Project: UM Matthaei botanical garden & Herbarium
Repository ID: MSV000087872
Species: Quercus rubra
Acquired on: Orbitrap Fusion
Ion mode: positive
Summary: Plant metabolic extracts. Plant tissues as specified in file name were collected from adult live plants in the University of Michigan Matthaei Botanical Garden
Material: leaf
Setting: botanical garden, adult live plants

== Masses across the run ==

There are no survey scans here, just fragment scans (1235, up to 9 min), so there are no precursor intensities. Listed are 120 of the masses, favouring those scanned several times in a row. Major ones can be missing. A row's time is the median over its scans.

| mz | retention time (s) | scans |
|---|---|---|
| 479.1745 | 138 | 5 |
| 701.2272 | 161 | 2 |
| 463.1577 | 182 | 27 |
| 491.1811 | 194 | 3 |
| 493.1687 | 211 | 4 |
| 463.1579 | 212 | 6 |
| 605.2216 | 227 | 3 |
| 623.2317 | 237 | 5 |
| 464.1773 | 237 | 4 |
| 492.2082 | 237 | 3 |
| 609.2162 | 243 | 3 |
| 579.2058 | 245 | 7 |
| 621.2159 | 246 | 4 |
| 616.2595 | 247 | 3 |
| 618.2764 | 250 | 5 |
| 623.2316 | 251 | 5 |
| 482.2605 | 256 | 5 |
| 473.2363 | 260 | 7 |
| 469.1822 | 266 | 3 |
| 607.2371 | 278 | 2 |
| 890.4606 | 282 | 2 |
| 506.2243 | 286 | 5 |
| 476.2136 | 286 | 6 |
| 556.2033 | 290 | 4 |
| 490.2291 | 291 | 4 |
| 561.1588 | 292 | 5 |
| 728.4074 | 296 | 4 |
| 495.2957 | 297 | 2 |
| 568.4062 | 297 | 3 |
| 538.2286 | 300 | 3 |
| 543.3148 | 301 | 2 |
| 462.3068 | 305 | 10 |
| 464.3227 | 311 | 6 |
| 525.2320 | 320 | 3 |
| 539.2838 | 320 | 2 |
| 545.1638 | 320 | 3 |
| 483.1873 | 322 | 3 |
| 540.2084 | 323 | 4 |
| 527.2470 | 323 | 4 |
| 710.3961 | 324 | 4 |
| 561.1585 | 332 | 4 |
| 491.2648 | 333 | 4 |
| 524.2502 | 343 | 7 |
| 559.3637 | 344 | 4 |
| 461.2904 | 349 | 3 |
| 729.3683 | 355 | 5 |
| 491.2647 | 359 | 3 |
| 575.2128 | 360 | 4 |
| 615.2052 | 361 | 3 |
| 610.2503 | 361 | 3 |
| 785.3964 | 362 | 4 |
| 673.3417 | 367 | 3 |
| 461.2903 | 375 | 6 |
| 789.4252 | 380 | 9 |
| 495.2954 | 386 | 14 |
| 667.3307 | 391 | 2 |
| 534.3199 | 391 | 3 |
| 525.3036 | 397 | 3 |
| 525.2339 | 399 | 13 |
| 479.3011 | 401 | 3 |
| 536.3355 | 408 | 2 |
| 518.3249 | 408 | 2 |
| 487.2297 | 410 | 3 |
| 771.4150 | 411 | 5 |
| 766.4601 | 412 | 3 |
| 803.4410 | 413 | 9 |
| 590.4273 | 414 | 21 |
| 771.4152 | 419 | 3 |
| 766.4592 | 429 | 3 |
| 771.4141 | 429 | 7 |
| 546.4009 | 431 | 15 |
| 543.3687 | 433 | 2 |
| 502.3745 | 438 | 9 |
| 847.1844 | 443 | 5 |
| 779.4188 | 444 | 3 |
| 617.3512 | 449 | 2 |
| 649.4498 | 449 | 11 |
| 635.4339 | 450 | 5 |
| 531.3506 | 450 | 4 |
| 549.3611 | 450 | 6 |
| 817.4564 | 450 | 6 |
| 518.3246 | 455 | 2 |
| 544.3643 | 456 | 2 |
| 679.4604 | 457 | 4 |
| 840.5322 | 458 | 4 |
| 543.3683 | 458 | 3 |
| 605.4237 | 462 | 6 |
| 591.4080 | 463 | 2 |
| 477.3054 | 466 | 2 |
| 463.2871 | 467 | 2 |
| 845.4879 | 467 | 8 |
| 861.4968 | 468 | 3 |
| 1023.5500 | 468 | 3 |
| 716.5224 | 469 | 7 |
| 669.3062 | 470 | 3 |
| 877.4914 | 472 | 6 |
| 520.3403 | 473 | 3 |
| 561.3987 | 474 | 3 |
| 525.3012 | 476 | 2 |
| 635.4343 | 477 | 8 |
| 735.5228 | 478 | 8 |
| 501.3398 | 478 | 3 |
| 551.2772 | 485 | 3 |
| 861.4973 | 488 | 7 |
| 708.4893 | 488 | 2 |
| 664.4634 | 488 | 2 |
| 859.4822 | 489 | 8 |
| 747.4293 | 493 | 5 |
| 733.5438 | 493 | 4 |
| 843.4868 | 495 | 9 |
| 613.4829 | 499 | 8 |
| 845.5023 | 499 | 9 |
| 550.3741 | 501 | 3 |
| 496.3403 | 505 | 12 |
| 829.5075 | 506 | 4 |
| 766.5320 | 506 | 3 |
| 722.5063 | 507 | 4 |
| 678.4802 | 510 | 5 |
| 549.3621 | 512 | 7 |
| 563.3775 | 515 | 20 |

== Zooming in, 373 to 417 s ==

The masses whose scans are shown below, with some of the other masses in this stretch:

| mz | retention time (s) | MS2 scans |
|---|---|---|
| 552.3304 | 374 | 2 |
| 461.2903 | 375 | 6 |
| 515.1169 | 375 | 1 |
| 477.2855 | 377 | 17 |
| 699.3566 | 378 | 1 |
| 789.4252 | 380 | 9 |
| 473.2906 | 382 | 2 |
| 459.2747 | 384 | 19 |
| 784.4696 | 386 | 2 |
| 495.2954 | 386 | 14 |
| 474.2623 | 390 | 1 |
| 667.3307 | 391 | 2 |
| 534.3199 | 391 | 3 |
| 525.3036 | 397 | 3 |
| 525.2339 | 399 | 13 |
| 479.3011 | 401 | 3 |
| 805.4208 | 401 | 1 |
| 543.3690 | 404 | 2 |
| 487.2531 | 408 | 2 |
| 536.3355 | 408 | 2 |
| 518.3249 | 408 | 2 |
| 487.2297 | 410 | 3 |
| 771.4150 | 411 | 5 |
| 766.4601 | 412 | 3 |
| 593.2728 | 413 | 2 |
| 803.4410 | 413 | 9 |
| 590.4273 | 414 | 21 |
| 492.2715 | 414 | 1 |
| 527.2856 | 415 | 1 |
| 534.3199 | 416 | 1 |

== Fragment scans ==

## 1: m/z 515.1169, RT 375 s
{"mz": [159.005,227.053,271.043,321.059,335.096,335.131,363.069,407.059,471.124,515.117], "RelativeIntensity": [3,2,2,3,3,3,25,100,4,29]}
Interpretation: Ion C23H24NaO12+, likely [M+Na]+ of C23H24O12; structure open.
Fragment ions:
363.069 = C15H16NaO9+
407.059 = C16H16NaO11+
515.117 = C23H24NaO12+ precursor

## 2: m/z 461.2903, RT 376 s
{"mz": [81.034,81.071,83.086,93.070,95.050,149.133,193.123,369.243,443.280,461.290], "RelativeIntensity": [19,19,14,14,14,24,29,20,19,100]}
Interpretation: Tentative composition C27H41O6+.
Fragment ions:
81.034 = C5H5O+
81.071 = C6H9+
83.086 = C6H11+
93.070 = C7H9+
95.050 = C6H7O+
149.133 = C11H17+
193.123 = C12H17O2+
369.243 = C24H33O3+ (C3H8O3 lost)
443.280 = C27H39O5+ (H2O lost)
461.290 = C27H41O6+ precursor

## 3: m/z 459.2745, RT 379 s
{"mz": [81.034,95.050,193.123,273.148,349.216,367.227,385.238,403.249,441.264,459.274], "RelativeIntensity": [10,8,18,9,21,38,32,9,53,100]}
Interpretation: Ion formula C27H39O6+; adduct and structure open.
Fragment ions:
81.034 = C5H5O+
95.050 = C6H7O+
193.123 = C12H17O2+
273.148 = C17H21O3+
349.216 = C24H29O2+
367.227 = C24H31O3+ (C3H8O3 lost)
385.238 = C24H33O4+ (C3H6O2 lost)
403.249 = C24H35O5+ (C3H4O lost)
441.264 = C27H37O5+ (H2O lost)
459.274 = C27H39O6+ precursor

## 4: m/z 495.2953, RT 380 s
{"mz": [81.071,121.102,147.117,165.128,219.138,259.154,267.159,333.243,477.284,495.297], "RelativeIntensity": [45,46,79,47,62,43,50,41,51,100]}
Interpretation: Ion formula C27H43O8+; adduct and structure open.
Fragment ions:
81.071 = C6H9+
121.102 = C9H13+
147.117 = C11H15+
165.128 = C11H17O+
219.138 = C14H19O2+
259.154 = C13H23O5+
267.159 = C15H23O4+
333.243 = C21H33O3+
477.284 = C27H41O7+ (H2O lost)
495.297 = C27H43O8+ precursor

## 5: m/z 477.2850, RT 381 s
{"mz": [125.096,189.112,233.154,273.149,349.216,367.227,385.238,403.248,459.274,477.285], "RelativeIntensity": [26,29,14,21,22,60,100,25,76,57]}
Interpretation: Ion formula C27H41O7+; adduct and structure open.
Fragment ions:
125.096 = C8H13O+
189.112 = C9H17O4+
233.154 = C15H21O2+
273.149 = C17H21O3+
349.216 = C24H29O2+
367.227 = C24H31O3+
385.238 = C24H33O4+ (C3H8O3 lost)
403.248 = C24H35O5+ (C3H6O2 lost)
459.274 = C27H39O6+ (H2O lost)
477.285 = C27H41O7+ precursor

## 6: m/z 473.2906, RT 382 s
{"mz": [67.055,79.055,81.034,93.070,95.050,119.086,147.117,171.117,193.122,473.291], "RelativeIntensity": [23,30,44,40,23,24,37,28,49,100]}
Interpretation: Ion formula C28H41O6+; adduct and structure open.
Fragment ions:
67.055 = C5H7+
79.055 = C6H7+
81.034 = C5H5O+
93.070 = C7H9+
95.050 = C6H7O+
119.086 = C9H11+
147.117 = C11H15+
171.117 = C13H15+
193.122 = C12H17O2+
473.291 = C28H41O6+ precursor

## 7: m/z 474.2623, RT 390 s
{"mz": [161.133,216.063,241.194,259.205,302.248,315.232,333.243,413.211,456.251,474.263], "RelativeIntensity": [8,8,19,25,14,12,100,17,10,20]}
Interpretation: Ion C23H41NO7P+, likely [M+H]+ of C23H40NO7P; structure open. Likely class: Glycerophospholipids.
Fragment ions:
161.133 = C12H17+
216.063 = C5H15NO6P+
241.194 = C18H25+
259.205 = C18H27O+
302.248 = C20H32NO+
315.232 = C21H31O2+
333.243 = C21H33O3+
413.211 = C21H34O6P+ (C2H7NO lost)
456.251 = C23H39NO6P+ (H2O lost)
474.263 = C23H41NO7P+ precursor

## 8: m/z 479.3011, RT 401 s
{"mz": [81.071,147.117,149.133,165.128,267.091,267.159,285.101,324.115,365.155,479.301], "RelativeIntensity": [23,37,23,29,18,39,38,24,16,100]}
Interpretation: Ion formula C27H43O7+; adduct and structure open.
Fragment ions:
81.071 = C6H9+
147.117 = C11H15+
149.133 = C11H17+
165.128 = C11H17O+
267.159 = C15H23O4+
479.301 = C27H43O7+ precursor

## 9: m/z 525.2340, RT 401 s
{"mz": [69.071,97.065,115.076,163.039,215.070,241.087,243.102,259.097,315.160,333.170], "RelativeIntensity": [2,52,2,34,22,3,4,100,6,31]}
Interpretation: Ranked ion formulas (unconfirmed): C26H37O11+, score 0.87. If right, neutral C26H36O11, [M+H]+. Assuming C26H37O11+: fragments: 333.170 C19H25O5+, 315.160 C19H23O4+, 259.097 C15H15O4+, 215.070 C13H11O3+, 163.039 C9H7O3+, 97.065 C6H9O+. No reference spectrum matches.

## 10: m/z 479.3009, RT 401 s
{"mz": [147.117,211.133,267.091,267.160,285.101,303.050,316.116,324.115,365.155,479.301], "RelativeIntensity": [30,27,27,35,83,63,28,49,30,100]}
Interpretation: Tentative composition C27H43O7+.

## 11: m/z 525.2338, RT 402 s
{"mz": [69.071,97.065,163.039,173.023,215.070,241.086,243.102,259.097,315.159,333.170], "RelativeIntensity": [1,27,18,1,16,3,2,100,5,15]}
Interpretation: Ion C24H38NaO11+, likely [M+Na]+ of C24H38O11; structure open. This scan alone may not settle the call.
Fragment ions:
97.065 = C6H9O+
163.039 = C9H7O3+
215.070 = C13H11O3+
259.097 = C15H15O4+
333.170 = C19H25O5+

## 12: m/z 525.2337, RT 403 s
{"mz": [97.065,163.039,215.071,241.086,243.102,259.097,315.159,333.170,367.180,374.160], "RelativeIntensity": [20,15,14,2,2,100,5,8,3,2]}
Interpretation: Ion C24H38NaO11+, likely [M+Na]+ of C24H38O11; structure open. This scan alone may not settle the call.
Fragment ions:
97.065 = C6H9O+
163.039 = C9H7O3+
215.071 = C13H11O3+
259.097 = C15H15O4+
333.170 = C19H25O5+

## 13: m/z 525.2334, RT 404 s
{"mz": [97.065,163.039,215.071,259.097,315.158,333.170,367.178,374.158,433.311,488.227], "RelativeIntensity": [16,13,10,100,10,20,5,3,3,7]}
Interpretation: Ion C24H38NaO11+, likely [M+Na]+ of C24H38O11; structure open. This scan alone may not settle the call.
Fragment ions:
97.065 = C6H9O+
163.039 = C9H7O3+
215.071 = C13H11O3+
259.097 = C15H15O4+
315.158 = C17H24NaO4+
333.170 = C19H25O5+

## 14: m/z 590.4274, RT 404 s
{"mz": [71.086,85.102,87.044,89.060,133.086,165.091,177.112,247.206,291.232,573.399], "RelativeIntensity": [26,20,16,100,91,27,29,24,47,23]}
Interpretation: Tentatively CCCCCCCCCc1ccc(OCCOCCOCCOCCOCCOCCOCCOCCO)cc1 or a related isomer (C31H56O9, [M+NH4]+).
Fragment ions:
71.086 = C5H11+
85.102 = C6H13+
87.044 = C4H7O2+
165.091 = C10H13O2+
247.206 = C17H27O+
291.232 = C19H31O2+
573.399 = C31H57O9+ (NH3 lost)
Candidates for C31H56O9 [M+NH4]+, with the chance of each:
0.42 CCCCCCCCCc1ccc(OCCOCCOCCOCCOCCOCCOCCOCCO)cc1
0.07 CCCCCCC(C)(C)c1ccc(OCCOCCOCCOCCOCCOCCOCCOCCO)cc1
0.03 CCC(C)CCC(CC)c1ccc(OCCOCCOCCOCCOCCOCCOCCOCCO)cc1
0.48 none of these

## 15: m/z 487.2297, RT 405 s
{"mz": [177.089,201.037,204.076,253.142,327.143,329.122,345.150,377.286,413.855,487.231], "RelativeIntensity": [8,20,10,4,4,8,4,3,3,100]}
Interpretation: Tentative composition C25H36NaO8+.
Fragment ions:
177.089 = C9H14NaO2+
201.037 = C6H10NaO6+
204.076 = C10H13NaO3+•
253.142 = C12H22NaO4+
345.150 = C23H21O3+
487.231 = C25H36NaO8+ precursor

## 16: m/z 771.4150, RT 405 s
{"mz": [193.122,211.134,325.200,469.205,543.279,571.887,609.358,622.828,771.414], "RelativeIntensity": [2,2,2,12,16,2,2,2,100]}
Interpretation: Ion C37H64NaO15+, likely [M+Na]+ of C37H64O15; structure open.
Fragment ions:
193.122 = C12H17O2+
771.414 = C37H64NaO15+ precursor

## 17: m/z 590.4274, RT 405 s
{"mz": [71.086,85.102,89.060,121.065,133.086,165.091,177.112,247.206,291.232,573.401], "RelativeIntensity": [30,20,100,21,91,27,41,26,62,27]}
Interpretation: Tentatively CCCCCCCCCc1ccc(OCCOCCOCCOCCOCCOCCOCCOCCO)cc1 or a related isomer (C31H56O9, [M+NH4]+). Likely class: Phenol ethers.
Fragment ions:
71.086 = C5H11+
85.102 = C6H13+
121.065 = C8H9O+
165.091 = C10H13O2+
247.206 = C17H27O+
291.232 = C19H31O2+
573.401 = C31H57O9+ (NH3 lost)
Candidates for C31H56O9 [M+NH4]+, with the chance of each:
0.30 CCCCCCCCCc1ccc(OCCOCCOCCOCCOCCOCCOCCOCCO)cc1
0.20 CCCCCCC(C)(C)c1ccc(OCCOCCOCCOCCOCCOCCOCCOCCO)cc1
0.50 none of these

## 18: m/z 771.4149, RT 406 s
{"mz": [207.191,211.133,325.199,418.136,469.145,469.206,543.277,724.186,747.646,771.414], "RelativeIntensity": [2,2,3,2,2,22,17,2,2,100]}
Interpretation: Ion C37H64NaO15+, likely [M+Na]+ of C37H64O15; structure open.
Fragment ions:
211.133 = C12H19O3+
325.199 = C16H30NaO5+
543.277 = C25H44NaO11+
771.414 = C37H64NaO15+ precursor

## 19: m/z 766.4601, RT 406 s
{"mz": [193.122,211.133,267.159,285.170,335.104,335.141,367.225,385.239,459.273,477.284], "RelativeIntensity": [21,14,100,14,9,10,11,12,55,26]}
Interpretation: Appears at about the same time as scan 16, and together they fit one molecule, C37H64O15, as [M+Na]+ there and [M+NH4]+ here. The ion is then C37H68NO15+.
Fragment ions:
193.122 = C12H17O2+
211.133 = C12H19O3+
267.159 = C15H23O4+
285.170 = C15H25O5+
385.239 = C24H33O4+

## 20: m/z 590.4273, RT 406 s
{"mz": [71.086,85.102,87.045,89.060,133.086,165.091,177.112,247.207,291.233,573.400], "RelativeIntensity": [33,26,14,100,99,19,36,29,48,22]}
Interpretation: Tentatively CCCCCCCCCc1ccc(OCCOCCOCCOCCOCCOCCOCCOCCO)cc1 or a related isomer (C31H56O9, [M+NH4]+). Likely class: Phenol ethers.
Fragment ions:
71.086 = C5H11+
85.102 = C6H13+
87.045 = C4H7O2+
165.091 = C10H13O2+
247.207 = C17H27O+
291.233 = C19H31O2+
573.400 = C31H57O9+ (NH3 lost)
Candidates for C31H56O9 [M+NH4]+, with the chance of each:
0.30 CCCCCCCCCc1ccc(OCCOCCOCCOCCOCCOCCOCCOCCO)cc1
0.20 CCCCCCC(C)(C)c1ccc(OCCOCCOCCOCCOCCOCCOCCOCCO)cc1
0.50 none of these

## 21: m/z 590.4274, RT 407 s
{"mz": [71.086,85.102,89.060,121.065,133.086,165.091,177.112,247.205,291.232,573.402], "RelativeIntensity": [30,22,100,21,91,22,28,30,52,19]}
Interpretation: Tentatively CCCCCCCCCc1ccc(OCCOCCOCCOCCOCCOCCOCCOCCO)cc1 or a related isomer (C31H56O9, [M+NH4]+). Likely class: Phenol ethers.
Fragment ions:
71.086 = C5H11+
85.102 = C6H13+
121.065 = C8H9O+
165.091 = C10H13O2+
247.205 = C17H27O+
291.232 = C19H31O2+
573.402 = C31H57O9+ (NH3 lost)
Candidates for C31H56O9 [M+NH4]+, with the chance of each:
0.42 CCCCCCCCCc1ccc(OCCOCCOCCOCCOCCOCCOCCOCCO)cc1
0.07 CCCCCCC(C)(C)c1ccc(OCCOCCOCCOCCOCCOCCOCCOCCO)cc1
0.03 CCC(C)CCC(CC)c1ccc(OCCOCCOCCOCCOCCOCCOCCOCCO)cc1
0.48 none of these

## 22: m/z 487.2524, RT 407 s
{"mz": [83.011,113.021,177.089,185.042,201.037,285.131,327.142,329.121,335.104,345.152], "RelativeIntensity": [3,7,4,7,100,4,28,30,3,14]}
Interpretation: Tentative composition C24H39O10+. This scan alone may not settle the call.

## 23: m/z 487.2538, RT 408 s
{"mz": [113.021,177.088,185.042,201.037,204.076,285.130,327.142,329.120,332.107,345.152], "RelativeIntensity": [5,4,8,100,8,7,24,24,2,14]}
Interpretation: Tentative composition C24H39O10+. This scan alone may not settle the call.

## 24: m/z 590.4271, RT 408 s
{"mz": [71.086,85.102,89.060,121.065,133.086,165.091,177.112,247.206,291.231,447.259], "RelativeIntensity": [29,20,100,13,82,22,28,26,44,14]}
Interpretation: Tentatively CCCCCCCCCc1ccc(OCCOCCOCCOCCOCCOCCOCCOCCO)cc1 or a related isomer (C31H56O9, [M+NH4]+). Likely class: Phenol ethers.
Fragment ions:
71.086 = C5H11+
85.102 = C6H13+
121.065 = C8H9O+
165.091 = C10H13O2+
247.206 = C17H27O+
291.231 = C19H31O2+
447.259 = C22H39O9+
Candidates for C31H56O9 [M+NH4]+, with the chance of each:
0.30 CCCCCCCCCc1ccc(OCCOCCOCCOCCOCCOCCOCCOCCO)cc1
0.20 CCCCCCC(C)(C)c1ccc(OCCOCCOCCOCCOCCOCCOCCOCCO)cc1
0.50 none of these

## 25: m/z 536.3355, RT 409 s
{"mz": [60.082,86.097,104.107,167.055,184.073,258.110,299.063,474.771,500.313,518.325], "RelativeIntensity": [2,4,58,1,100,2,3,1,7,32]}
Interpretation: Tentatively the lipid LPC 18:2;O (C26H50NO8P, [M+H]+).
Fragment ions:
104.107 = C5H14NO+
184.073 = C5H15NO4P+
500.313 = C26H47NO6P+ (2 H2O lost)
518.325 = C26H49NO7P+ (H2O lost)

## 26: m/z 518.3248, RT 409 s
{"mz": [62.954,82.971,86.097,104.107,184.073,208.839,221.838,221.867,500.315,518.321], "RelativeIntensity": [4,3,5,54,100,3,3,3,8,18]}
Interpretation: Appears at about the same time as scan 25, and together they fit one molecule, C26H50NO8P, as [M+H]+ there and [M+H-H2O]+ here. Going by this scan only: [M+H]+ of LPC 18:3, C26H48NO7P (rule-based lipid annotation). Double-bond position and branching are not determined.
Fragment ions:
86.097 = C5H12N+
104.107 = C5H14NO+
184.073 = C5H15NO4P+
500.315 = C26H47NO6P+ (H2O lost)
518.321 = C26H49NO7P+ precursor

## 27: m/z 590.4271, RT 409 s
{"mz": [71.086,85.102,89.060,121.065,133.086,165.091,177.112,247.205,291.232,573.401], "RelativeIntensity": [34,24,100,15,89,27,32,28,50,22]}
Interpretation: Tentatively CCCCCCCCCc1ccc(OCCOCCOCCOCCOCCOCCOCCOCCO)cc1 or a related isomer (C31H56O9, [M+NH4]+). Likely class: Phenol ethers.
Fragment ions:
71.086 = C5H11+
85.102 = C6H13+
121.065 = C8H9O+
165.091 = C10H13O2+
247.205 = C17H27O+
291.232 = C19H31O2+
573.401 = C31H57O9+ (NH3 lost)
Candidates for C31H56O9 [M+NH4]+, with the chance of each:
0.30 CCCCCCCCCc1ccc(OCCOCCOCCOCCOCCOCCOCCOCCO)cc1
0.20 CCCCCCC(C)(C)c1ccc(OCCOCCOCCOCCOCCOCCOCCOCCO)cc1
0.50 none of these

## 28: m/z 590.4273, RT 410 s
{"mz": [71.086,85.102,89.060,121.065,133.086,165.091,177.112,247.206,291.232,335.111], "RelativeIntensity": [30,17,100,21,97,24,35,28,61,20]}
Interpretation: Tentatively CCCCCCCCCc1ccc(OCCOCCOCCOCCOCCOCCOCCOCCO)cc1 or a related isomer (C31H56O9, [M+NH4]+). Likely class: Phenol ethers.
Fragment ions:
71.086 = C5H11+
85.102 = C6H13+
121.065 = C8H9O+
165.091 = C10H13O2+
247.206 = C17H27O+
291.232 = C19H31O2+
Candidates for C31H56O9 [M+NH4]+, with the chance of each:
0.42 CCCCCCCCCc1ccc(OCCOCCOCCOCCOCCOCCOCCOCCO)cc1
0.07 CCCCCCC(C)(C)c1ccc(OCCOCCOCCOCCOCCOCCOCCOCCO)cc1
0.03 CCC(C)CCC(CC)c1ccc(OCCOCCOCCOCCOCCOCCOCCOCCO)cc1
0.48 none of these

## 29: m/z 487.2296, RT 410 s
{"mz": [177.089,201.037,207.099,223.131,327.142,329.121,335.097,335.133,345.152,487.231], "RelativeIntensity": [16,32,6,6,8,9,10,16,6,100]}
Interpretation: Tentative composition C25H36NaO8+.
Fragment ions:
177.089 = C9H14NaO2+
201.037 = C6H10NaO6+
207.099 = C10H16NaO3+
223.131 = C11H20NaO3+
327.142 = C14H24NaO7+
329.121 = C13H22NaO8+
345.152 = C14H26NaO8+
487.231 = C25H36NaO8+ precursor

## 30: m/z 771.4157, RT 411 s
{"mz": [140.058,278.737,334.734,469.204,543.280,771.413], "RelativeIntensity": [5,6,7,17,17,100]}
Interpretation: Ion C37H64NaO15+, likely [M+Na]+ of C37H64O15; structure open. This scan alone may not settle the call.
Fragment ions:
469.204 = C21H34NaO10+
771.413 = C37H64NaO15+ precursor

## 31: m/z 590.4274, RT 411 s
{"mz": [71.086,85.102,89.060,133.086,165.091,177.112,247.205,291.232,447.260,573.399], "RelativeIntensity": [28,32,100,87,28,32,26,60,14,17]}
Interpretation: Tentatively CCCCCCCCCc1ccc(OCCOCCOCCOCCOCCOCCOCCOCCO)cc1 or a related isomer (C31H56O9, [M+NH4]+). Likely class: Phenol ethers.
Fragment ions:
71.086 = C5H11+
85.102 = C6H13+
165.091 = C10H13O2+
247.205 = C17H27O+
291.232 = C19H31O2+
447.260 = C22H39O9+
573.399 = C31H57O9+ (NH3 lost)
Candidates for C31H56O9 [M+NH4]+, with the chance of each:
0.30 CCCCCCCCCc1ccc(OCCOCCOCCOCCOCCOCCOCCOCCO)cc1
0.20 CCCCCCC(C)(C)c1ccc(OCCOCCOCCOCCOCCOCCOCCOCCO)cc1
0.50 none of these

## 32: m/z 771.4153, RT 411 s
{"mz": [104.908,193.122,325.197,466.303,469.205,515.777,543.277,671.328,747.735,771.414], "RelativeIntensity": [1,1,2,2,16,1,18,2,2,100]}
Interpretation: Ion C37H64NaO15+, likely [M+Na]+ of C37H64O15; structure open.
Fragment ions:
193.122 = C12H17O2+
325.197 = C25H25+
543.277 = C25H44NaO11+
671.328 = C31H52NaO14+
771.414 = C37H64NaO15+ precursor

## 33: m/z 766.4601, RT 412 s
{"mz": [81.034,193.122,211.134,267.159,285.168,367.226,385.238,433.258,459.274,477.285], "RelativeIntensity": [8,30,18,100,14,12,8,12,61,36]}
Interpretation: Appears at about the same time as scan 16, and together they fit one molecule, C37H64O15, as [M+Na]+ there and [M+NH4]+ here. The ion is then C37H68NO15+.
Fragment ions:
81.034 = C5H5O+
193.122 = C12H17O2+
211.134 = C12H19O3+
267.159 = C15H23O4+
367.226 = C24H31O3+
385.238 = C24H33O4+

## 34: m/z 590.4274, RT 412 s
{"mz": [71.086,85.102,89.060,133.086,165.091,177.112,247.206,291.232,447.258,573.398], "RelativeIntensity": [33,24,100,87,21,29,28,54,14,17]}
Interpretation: Tentatively CCCCCCCCCc1ccc(OCCOCCOCCOCCOCCOCCOCCOCCO)cc1 or a related isomer (C31H56O9, [M+NH4]+). Likely class: Phenol ethers.
Fragment ions:
71.086 = C5H11+
85.102 = C6H13+
165.091 = C10H13O2+
247.206 = C17H27O+
291.232 = C19H31O2+
447.258 = C22H39O9+
573.398 = C31H57O9+ (NH3 lost)
Candidates for C31H56O9 [M+NH4]+, with the chance of each:
0.30 CCCCCCCCCc1ccc(OCCOCCOCCOCCOCCOCCOCCOCCO)cc1
0.20 CCCCCCC(C)(C)c1ccc(OCCOCCOCCOCCOCCOCCOCCOCCO)cc1
0.50 none of these

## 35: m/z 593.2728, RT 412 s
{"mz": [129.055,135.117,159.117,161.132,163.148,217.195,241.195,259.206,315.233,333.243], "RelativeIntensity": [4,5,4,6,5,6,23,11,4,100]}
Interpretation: Likely the lipid LPI 18:4 (C27H45O12P, [M+H]+).
Fragment ions:
129.055 = C6H9O3+
135.117 = C10H15+
161.132 = C12H17+
163.148 = C12H19+
217.195 = C16H25+
241.195 = C18H25+
259.206 = C18H27O+
333.243 = C21H33O3+

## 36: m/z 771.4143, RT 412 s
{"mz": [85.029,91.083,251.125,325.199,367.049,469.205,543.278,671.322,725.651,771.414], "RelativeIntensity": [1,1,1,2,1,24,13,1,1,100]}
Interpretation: Ion C37H64NaO15+, likely [M+Na]+ of C37H64O15; structure open.
Fragment ions:
85.029 = C4H5O2+
251.125 = C12H20NaO4+
325.199 = C16H30NaO5+
469.205 = C21H34NaO10+
671.322 = C31H52NaO14+
771.414 = C37H64NaO15+ precursor

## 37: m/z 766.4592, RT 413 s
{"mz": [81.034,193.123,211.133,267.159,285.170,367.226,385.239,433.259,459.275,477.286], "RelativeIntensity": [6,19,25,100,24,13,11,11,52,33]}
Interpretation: Appears at about the same time as scan 16, and the two masses fit one molecule, C37H64O15, as [M+Na]+ there and [M+NH4]+ here. That would make the ion C37H68NO15+.
Fragment ions:
81.034 = C5H5O+
193.123 = C12H17O2+
211.133 = C12H19O3+
267.159 = C15H23O4+
285.170 = C15H25O5+
367.226 = C24H31O3+
385.239 = C24H33O4+

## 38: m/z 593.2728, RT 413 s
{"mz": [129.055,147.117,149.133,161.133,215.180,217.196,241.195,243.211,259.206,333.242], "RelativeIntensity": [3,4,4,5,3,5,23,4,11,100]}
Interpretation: Likely the lipid LPI 18:4 (C27H45O12P, [M+H]+).
Fragment ions:
147.117 = C11H15+
149.133 = C11H17+
161.133 = C12H17+
217.196 = C16H25+
241.195 = C18H25+
259.206 = C18H27O+
333.242 = C21H33O3+

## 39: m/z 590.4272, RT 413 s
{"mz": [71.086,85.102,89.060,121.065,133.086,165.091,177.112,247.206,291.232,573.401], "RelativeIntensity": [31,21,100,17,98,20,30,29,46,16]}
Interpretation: Tentatively CCCCCCCCCc1ccc(OCCOCCOCCOCCOCCOCCOCCOCCO)cc1 or a related isomer (C31H56O9, [M+NH4]+). Likely class: Phenol ethers.
Fragment ions:
71.086 = C5H11+
85.102 = C6H13+
121.065 = C8H9O+
165.091 = C10H13O2+
247.206 = C17H27O+
291.232 = C19H31O2+
573.401 = C31H57O9+ (NH3 lost)
Candidates for C31H56O9 [M+NH4]+, with the chance of each:
0.42 CCCCCCCCCc1ccc(OCCOCCOCCOCCOCCOCCOCCOCCO)cc1
0.07 CCCCCCC(C)(C)c1ccc(OCCOCCOCCOCCOCCOCCOCCOCCO)cc1
0.03 CCC(C)CCC(CC)c1ccc(OCCOCCOCCOCCOCCOCCOCCOCCO)cc1
0.48 none of these

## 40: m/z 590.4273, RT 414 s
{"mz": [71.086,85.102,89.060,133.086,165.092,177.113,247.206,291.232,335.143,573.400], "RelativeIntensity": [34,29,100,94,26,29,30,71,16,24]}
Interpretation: Tentatively CCCCCCCCCc1ccc(OCCOCCOCCOCCOCCOCCOCCOCCO)cc1 or a related isomer (C31H56O9, [M+NH4]+).
Fragment ions:
71.086 = C5H11+
85.102 = C6H13+
165.092 = C10H13O2+
247.206 = C17H27O+
291.232 = C19H31O2+
573.400 = C31H57O9+ (NH3 lost)
Candidates for C31H56O9 [M+NH4]+, with the chance of each:
0.42 CCCCCCCCCc1ccc(OCCOCCOCCOCCOCCOCCOCCOCCO)cc1
0.07 CCCCCCC(C)(C)c1ccc(OCCOCCOCCOCCOCCOCCOCCOCCO)cc1
0.03 CCC(C)CCC(CC)c1ccc(OCCOCCOCCOCCOCCOCCOCCOCCO)cc1
0.48 none of these

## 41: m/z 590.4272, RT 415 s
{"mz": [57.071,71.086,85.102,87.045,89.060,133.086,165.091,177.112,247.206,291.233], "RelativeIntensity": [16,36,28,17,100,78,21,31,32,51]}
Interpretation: Tentatively CCCCCCCCCc1ccc(OCCOCCOCCOCCOCCOCCOCCOCCO)cc1 or a related isomer (C31H56O9, [M+NH4]+). Likely class: Phenol ethers.
Fragment ions:
57.071 = C4H9+
71.086 = C5H11+
85.102 = C6H13+
87.045 = C4H7O2+
165.091 = C10H13O2+
247.206 = C17H27O+
291.233 = C19H31O2+
Candidates for C31H56O9 [M+NH4]+, with the chance of each:
0.42 CCCCCCCCCc1ccc(OCCOCCOCCOCCOCCOCCOCCOCCO)cc1
0.07 CCCCCCC(C)(C)c1ccc(OCCOCCOCCOCCOCCOCCOCCOCCO)cc1
0.03 CCC(C)CCC(CC)c1ccc(OCCOCCOCCOCCOCCOCCOCCOCCO)cc1
0.48 none of these

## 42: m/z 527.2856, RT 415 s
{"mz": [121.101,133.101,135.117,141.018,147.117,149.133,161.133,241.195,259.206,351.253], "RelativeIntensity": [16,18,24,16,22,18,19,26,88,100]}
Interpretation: Ion formula C27H43O10+; adduct and structure open.
Fragment ions:
121.101 = C9H13+
133.101 = C10H13+
135.117 = C10H15+
141.018 = C6H5O4+
147.117 = C11H15+
149.133 = C11H17+
161.133 = C12H17+
241.195 = C18H25+
259.206 = C18H27O+
351.253 = C21H35O4+

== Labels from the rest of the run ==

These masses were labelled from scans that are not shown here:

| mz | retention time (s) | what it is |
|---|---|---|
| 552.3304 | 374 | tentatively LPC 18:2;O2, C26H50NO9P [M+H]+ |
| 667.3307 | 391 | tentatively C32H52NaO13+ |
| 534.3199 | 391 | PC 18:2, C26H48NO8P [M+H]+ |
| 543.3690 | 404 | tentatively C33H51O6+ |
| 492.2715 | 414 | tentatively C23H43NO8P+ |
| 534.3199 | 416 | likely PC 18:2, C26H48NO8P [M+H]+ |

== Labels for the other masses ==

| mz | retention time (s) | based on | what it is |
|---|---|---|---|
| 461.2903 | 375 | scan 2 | tentatively C27H41O6+ |
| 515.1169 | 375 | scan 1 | probably C23H24O12 [M+Na]+ |
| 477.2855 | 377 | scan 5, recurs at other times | C27H41O7+ (perhaps background, or a peak's tail) |
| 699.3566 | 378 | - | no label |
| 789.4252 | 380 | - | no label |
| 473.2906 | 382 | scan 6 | C28H41O6+ |
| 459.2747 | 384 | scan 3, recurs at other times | C27H39O6+ (perhaps background, or a peak's tail) |
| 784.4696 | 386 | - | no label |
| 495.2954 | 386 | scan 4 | C27H43O8+ |
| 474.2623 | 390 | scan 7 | probably C23H40NO7P [M+H]+ |
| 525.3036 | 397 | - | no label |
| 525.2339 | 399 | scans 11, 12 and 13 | probably C24H38O11 [M+Na]+ |
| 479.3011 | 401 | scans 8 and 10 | C27H43O7+ |
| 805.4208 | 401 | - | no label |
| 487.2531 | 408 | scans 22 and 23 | tentatively C24H39O10+ |
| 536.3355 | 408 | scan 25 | tentatively LPC 18:2;O, C26H50NO8P [M+H]+ |
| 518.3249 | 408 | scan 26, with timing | LPC 18:3, C26H48NO7P [M+H]+, though it may just be [M+H-H2O]+ of the molecule that gives 536.3355 (tentatively LPC 18:2;O) |
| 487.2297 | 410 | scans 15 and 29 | tentatively C25H36NaO8+ |
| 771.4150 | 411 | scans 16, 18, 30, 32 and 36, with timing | probably [M+Na]+ of the molecule that gives 766.4601 (C37H64O15) |
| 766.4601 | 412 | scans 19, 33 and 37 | probably C37H64O15 [M+NH4]+ |
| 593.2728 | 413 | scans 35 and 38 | likely LPI 18:4, C27H45O12P [M+H]+ |
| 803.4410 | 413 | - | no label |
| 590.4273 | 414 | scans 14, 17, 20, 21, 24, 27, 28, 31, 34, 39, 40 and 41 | tentatively CCCCCCCCCc1ccc(OCCOCCOCCOCCOCCOCCOCCOCCO)cc1 or an isomer, C31H56O9 [M+NH4]+, usually a lab contaminant |
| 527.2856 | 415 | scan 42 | C27H43O10+ |

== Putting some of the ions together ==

- At 412 s, 2 masses probably come from one molecule, C37H64O15: 766.4601 [M+NH4]+ and 771.4150 [M+Na]+.